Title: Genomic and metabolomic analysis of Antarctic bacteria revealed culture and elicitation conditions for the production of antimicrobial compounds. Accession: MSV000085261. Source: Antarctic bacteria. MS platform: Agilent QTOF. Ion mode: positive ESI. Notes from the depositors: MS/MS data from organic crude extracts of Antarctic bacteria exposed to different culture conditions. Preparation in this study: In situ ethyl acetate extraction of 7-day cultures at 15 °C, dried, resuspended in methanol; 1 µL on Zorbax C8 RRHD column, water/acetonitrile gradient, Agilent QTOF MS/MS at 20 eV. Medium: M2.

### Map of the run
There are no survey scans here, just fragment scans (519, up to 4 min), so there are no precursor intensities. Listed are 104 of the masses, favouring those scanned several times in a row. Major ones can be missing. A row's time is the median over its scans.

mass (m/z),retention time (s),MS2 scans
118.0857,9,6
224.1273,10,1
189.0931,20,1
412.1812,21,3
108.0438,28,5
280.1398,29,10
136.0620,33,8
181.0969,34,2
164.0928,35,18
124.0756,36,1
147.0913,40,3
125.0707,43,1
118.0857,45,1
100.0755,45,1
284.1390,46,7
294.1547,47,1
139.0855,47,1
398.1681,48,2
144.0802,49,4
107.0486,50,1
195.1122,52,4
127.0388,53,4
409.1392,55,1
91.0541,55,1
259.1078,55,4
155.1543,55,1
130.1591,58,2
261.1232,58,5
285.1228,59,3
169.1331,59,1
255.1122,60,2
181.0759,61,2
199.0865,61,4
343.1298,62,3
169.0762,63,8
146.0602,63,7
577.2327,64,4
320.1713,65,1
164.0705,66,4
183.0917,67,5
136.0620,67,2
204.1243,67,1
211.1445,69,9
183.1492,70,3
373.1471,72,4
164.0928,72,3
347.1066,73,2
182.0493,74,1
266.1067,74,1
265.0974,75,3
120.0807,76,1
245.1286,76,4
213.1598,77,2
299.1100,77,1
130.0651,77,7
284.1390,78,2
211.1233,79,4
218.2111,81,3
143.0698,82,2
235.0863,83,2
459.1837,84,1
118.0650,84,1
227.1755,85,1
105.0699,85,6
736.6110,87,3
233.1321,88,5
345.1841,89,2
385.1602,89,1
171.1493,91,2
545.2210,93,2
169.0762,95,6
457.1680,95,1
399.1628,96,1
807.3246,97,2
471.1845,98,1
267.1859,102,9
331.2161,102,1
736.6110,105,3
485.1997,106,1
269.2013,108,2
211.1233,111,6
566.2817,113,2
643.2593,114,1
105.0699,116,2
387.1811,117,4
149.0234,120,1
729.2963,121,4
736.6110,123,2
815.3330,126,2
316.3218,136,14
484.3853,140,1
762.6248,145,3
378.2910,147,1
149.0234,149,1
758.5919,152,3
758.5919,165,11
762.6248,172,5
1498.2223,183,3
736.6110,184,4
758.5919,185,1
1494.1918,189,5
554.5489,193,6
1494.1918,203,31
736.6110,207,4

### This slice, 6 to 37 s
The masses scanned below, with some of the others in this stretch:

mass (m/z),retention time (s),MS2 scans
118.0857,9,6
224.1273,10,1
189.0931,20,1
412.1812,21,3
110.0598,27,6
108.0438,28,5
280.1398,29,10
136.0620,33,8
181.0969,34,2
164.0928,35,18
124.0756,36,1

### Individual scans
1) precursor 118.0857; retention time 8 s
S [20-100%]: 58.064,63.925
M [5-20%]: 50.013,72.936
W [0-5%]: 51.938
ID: Best ion formula, uncertain: C5H12NO2+. (p = 0.87). Likely class: Carboxylic acids and derivatives.
Fragment ions:
- 58.064 = C3H8N+

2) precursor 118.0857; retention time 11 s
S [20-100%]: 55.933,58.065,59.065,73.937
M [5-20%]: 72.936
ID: The ion is C5H12NO2+. Some main peaks are unassigned, so the spectrum may be mixed.

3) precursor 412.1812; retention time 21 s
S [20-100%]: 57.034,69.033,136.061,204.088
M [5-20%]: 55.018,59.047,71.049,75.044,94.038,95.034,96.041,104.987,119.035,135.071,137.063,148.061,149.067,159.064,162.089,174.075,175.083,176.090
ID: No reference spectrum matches. Formula: undetermined. Fragments with one fitting formula: 75.044 C3H7O2+, 57.034 C3H5O+, 55.018 C3H3O+.

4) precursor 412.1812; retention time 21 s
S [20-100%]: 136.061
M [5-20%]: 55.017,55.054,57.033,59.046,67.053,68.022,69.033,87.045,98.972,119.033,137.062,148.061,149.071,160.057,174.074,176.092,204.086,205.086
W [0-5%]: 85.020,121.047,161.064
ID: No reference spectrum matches. Formula: undetermined. Fragments with one fitting formula: 87.045 C4H7O2+, 57.033 C3H5O+, 55.054 C4H7+, 55.017 C3H3O+.

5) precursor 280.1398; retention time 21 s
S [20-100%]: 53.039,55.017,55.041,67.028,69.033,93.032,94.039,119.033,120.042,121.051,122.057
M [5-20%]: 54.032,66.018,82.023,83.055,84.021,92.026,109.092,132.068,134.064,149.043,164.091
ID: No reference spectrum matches. Candidate ion formulas, none certain: C12H18N5O3+, score 0.41. Fragments with one fitting formula: 67.028 C3H3N2+, 55.017 C3H3O+, 53.039 C4H5+.

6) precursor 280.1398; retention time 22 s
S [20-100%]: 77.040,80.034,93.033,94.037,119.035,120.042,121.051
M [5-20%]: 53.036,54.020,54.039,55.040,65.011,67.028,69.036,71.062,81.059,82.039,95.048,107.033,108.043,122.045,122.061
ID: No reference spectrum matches. Candidate ion formulas, none certain: C12H18N5O3+, score 0.27. Fragments with one fitting formula: 71.062 C3H7N2+, 67.028 C3H3N2+.

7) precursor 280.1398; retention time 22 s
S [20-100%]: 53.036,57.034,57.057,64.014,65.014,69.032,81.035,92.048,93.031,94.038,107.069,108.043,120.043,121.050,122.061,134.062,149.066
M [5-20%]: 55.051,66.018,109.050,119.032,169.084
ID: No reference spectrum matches. Formula: undetermined. Fragments with one fitting formula: 107.069 C4H11O3+, 81.035 C5H5O+, 57.034 C3H5O+.

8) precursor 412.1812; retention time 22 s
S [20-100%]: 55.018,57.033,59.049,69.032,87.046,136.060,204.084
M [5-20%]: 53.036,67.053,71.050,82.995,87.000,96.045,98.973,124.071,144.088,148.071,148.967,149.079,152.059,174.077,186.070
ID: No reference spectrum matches. Formula: undetermined. Fragments with one fitting formula: 96.045 C5H6NO+, 59.049 C3H7O+, 57.033 C3H5O+, 55.018 C3H3O+.

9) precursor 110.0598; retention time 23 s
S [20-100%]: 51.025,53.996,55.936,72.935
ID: Best ion formula, uncertain: C6H8NO+. Some main peaks are unassigned, so the spectrum may be mixed.

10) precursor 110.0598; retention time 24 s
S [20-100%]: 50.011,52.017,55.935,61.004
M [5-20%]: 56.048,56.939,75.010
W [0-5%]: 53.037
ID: The ion is C6H8NO+. This scan alone may not settle the call. Some main peaks are unassigned, so the spectrum may be mixed.

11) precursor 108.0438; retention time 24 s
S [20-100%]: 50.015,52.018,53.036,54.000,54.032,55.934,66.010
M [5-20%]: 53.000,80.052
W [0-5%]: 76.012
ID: Ion C6H6NO+, likely [M+H]+ of C6H5NO; structure open. This scan alone may not settle the call. (p = 0.92).
Ranked candidates for C6H5NO [M+H]+:
- 5-methylidenepyridin-2-one, C=C1C=CC(=O)N=C1, p=0.08
- 3-methylidenepyridin-2-one, C=C1C=CC=NC1=O, p=0.04
- 1,4-benzoquinone imine, N=C1C=CC(=O)C=C1, p=0.03
- not listed, p=0.85
Fragment ions:
- 52.018 = C3H2N+

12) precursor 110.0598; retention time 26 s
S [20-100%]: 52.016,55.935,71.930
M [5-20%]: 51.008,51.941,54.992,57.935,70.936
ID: Best ion formula, uncertain: C6H8NO+. Some main peaks are unassigned, so the spectrum may be mixed.

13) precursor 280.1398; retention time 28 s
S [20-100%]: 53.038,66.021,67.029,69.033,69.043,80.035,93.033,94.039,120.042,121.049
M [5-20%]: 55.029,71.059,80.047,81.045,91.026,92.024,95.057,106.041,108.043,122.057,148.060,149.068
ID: Best ion formula, uncertain: C12H18N5O3+. (p = 0.51).
Fragment ions:
- 148.060 = C6H6N5+
- 121.049 = C5H5N4+
- 108.043 = C6H6NO+
- 94.039 = C4H4N3+
- 93.033 = C6H5O+
- 92.024 = C4H2N3+
- 81.045 = C4H5N2+
- 80.035 = CH6NO3+
- 71.059 = C3H7N2+
- 69.043 = C3H5N2+
- 69.033 = C4H5O+
- 67.029 = C3H3N2+
- 55.029 = C2H3N2+
- 53.038 = C4H5+

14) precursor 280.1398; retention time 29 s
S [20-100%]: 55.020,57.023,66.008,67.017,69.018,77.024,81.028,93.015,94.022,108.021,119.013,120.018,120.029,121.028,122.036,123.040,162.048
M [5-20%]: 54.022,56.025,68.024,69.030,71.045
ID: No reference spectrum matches. Formula: undetermined.

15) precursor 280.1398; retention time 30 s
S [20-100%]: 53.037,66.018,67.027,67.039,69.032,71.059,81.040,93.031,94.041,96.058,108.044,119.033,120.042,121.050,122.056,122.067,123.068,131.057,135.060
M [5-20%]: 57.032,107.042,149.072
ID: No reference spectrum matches. Candidate ion formulas, none certain: C12H18N5O3+, score 0.23. Fragments with one fitting formula: 71.059 C3H7N2+, 57.032 C3H5O+.

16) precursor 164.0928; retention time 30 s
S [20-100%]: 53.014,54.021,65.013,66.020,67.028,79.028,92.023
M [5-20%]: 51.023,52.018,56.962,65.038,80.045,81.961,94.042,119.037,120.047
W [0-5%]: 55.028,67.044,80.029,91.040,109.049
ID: [M+H]+ of C7H9N5, probably 6-dimethylaminopurine, CN(C)c1ncnc2nc[nH]c12. (p = 0.85).
Ranked candidates for C7H9N5 [M+H]+:
- 6-dimethylaminopurine, CN(C)c1ncnc2nc[nH]c12, p=0.85
- not listed, p=0.15
Fragment ions:
- 92.023 = C4H2N3+
- 79.028 = C4H3N2+
- 67.028 = C3H3N2+
- 65.013 = C3HN2+
- 55.028 = C2H3N2+
- 53.014 = C2HN2+
- 52.018 = C3H2N+
- 51.023 = C4H3+

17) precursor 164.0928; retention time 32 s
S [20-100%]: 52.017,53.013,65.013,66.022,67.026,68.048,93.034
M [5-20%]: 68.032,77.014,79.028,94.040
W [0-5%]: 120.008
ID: [M+H]+ of C7H9N5, probably 6-dimethylaminopurine, CN(C)c1ncnc2nc[nH]c12. (p = 0.86).
Ranked candidates for C7H9N5 [M+H]+:
- 6-dimethylaminopurine, CN(C)c1ncnc2nc[nH]c12, p=0.86
- not listed, p=0.14
Fragment ions:
- 79.028 = C4H3N2+
- 77.014 = C4HN2+
- 68.048 = C4H6N+
- 65.013 = C3HN2+
- 53.013 = C2HN2+
- 52.017 = C3H2N+

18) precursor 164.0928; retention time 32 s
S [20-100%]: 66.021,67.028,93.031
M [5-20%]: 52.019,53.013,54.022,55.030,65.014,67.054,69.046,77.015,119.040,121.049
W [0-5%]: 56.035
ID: [M+H]+ of C7H9N5, probably 6-dimethylaminopurine, CN(C)c1ncnc2nc[nH]c12. (p = 0.85).
Ranked candidates for C7H9N5 [M+H]+:
- 6-dimethylaminopurine, CN(C)c1ncnc2nc[nH]c12, p=0.85
- not listed, p=0.15
Fragment ions:
- 121.049 = C5H5N4+
- 69.046 = C3H5N2+
- 67.028 = C3H3N2+
- 65.014 = C3HN2+
- 55.030 = C2H3N2+
- 53.013 = C2HN2+
- 52.019 = C3H2N+

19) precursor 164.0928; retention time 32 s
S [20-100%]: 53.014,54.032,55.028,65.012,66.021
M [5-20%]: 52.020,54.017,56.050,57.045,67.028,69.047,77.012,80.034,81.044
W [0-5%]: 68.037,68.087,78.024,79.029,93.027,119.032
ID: [M+H]+ of C7H9N5; best candidate, uncertain: 6-dimethylaminopurine, CN(C)c1ncnc2nc[nH]c12. (p = 0.55).
Ranked candidates for C7H9N5 [M+H]+:
- 6-dimethylaminopurine, CN(C)c1ncnc2nc[nH]c12, p=0.55
- not listed, p=0.45
Fragment ions:
- 81.044 = C4H5N2+
- 79.029 = C4H3N2+
- 77.012 = C4HN2+
- 67.028 = C3H3N2+
- 65.012 = C3HN2+
- 57.045 = C2H5N2+
- 56.050 = C3H6N+
- 55.028 = C2H3N2+
- 54.032 = C3H4N+
- 53.014 = C2HN2+

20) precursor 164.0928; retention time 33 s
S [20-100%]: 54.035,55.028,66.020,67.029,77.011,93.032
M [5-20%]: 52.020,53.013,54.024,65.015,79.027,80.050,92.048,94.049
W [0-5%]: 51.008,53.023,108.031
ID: [M+H]+ of C7H9N5, probably 6-dimethylaminopurine, CN(C)c1ncnc2nc[nH]c12. (p = 0.70).
Ranked candidates for C7H9N5 [M+H]+:
- 6-dimethylaminopurine, CN(C)c1ncnc2nc[nH]c12, p=0.70
- not listed, p=0.30
Fragment ions:
- 80.050 = C5H6N+
- 79.027 = C4H3N2+
- 67.029 = C3H3N2+
- 65.015 = C3HN2+
- 55.028 = C2H3N2+
- 54.035 = C3H4N+
- 53.013 = C2HN2+

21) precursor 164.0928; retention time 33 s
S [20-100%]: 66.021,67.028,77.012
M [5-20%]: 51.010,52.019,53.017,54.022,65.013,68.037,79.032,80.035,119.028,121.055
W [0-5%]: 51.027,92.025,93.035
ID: [M+H]+ of C7H9N5, probably 6-dimethylaminopurine, CN(C)c1ncnc2nc[nH]c12. (p = 0.86).
Ranked candidates for C7H9N5 [M+H]+:
- 6-dimethylaminopurine, CN(C)c1ncnc2nc[nH]c12, p=0.86
- not listed, p=0.14
Fragment ions:
- 77.012 = C4HN2+
- 67.028 = C3H3N2+
- 65.013 = C3HN2+
- 52.019 = C3H2N+

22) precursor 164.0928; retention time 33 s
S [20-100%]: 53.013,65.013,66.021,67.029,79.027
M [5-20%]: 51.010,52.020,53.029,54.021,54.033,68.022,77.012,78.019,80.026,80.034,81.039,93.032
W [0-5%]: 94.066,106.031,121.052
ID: [M+H]+ of C7H9N5, probably 6-dimethylaminopurine, CN(C)c1ncnc2nc[nH]c12. (p = 0.86).
Ranked candidates for C7H9N5 [M+H]+:
- 6-dimethylaminopurine, CN(C)c1ncnc2nc[nH]c12, p=0.86
- not listed, p=0.14
Fragment ions:
- 80.026 = C3H2N3+
- 77.012 = C4HN2+
- 67.029 = C3H3N2+
- 65.013 = C3HN2+
- 54.033 = C3H4N+
- 53.013 = C2HN2+

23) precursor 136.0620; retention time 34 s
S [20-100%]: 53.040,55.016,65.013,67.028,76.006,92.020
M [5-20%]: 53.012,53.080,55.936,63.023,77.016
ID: The ion is C5H6N5+. This scan alone may not settle the call. (p = 0.98).
Fragment ions:
- 67.028 = C3H3N2+
- 65.013 = C3HN2+
- 53.012 = C2HN2+

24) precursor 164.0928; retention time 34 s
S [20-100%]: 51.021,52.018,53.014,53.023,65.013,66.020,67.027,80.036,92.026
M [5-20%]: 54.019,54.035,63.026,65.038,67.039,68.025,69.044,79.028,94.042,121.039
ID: [M+H]+ of C7H9N5; best candidate, uncertain: 6-dimethylaminopurine, CN(C)c1ncnc2nc[nH]c12. (p = 0.54).
Ranked candidates for C7H9N5 [M+H]+:
- 6-dimethylaminopurine, CN(C)c1ncnc2nc[nH]c12, p=0.54
- not listed, p=0.46
Fragment ions:
- 92.026 = C4H2N3+
- 79.028 = C4H3N2+
- 69.044 = C3H5N2+
- 65.013 = C3HN2+
- 54.035 = C3H4N+
- 53.014 = C2HN2+
- 52.018 = C3H2N+

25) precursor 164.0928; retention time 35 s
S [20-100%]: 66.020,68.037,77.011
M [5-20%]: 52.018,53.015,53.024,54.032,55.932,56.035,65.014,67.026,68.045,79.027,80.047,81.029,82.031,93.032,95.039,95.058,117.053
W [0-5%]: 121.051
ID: [M+H]+ of C7H9N5; best candidate, uncertain: 6-dimethylaminopurine, CN(C)c1ncnc2nc[nH]c12. (p = 0.54).
Ranked candidates for C7H9N5 [M+H]+:
- 6-dimethylaminopurine, CN(C)c1ncnc2nc[nH]c12, p=0.54
- not listed, p=0.46
Fragment ions:
- 79.027 = C4H3N2+
- 65.014 = C3HN2+
- 53.015 = C2HN2+
- 52.018 = C3H2N+

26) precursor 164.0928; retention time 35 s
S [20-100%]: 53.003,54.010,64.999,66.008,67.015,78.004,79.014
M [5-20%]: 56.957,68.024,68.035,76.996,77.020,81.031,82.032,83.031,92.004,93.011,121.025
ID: Ion C7H10N5+, likely [M+H]+ of C7H9N5; structure open. Some main peaks are unassigned, so the spectrum may be mixed.

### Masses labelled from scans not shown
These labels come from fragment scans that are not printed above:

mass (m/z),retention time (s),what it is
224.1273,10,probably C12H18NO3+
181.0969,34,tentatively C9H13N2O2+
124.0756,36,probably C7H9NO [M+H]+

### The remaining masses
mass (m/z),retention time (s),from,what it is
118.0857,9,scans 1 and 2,tentatively C5H12NO2+
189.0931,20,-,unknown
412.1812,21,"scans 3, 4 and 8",unknown
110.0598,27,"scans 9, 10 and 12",tentatively C6H8NO+ (the spectrum may be mixed)
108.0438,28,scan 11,probably C6H5NO [M+H]+
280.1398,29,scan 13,tentatively C12H18N5O3+
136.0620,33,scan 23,probably C5H6N5+
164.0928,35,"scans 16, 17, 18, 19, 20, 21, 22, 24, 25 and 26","likely 6-dimethylaminopurine, C7H9N5 [M+H]+"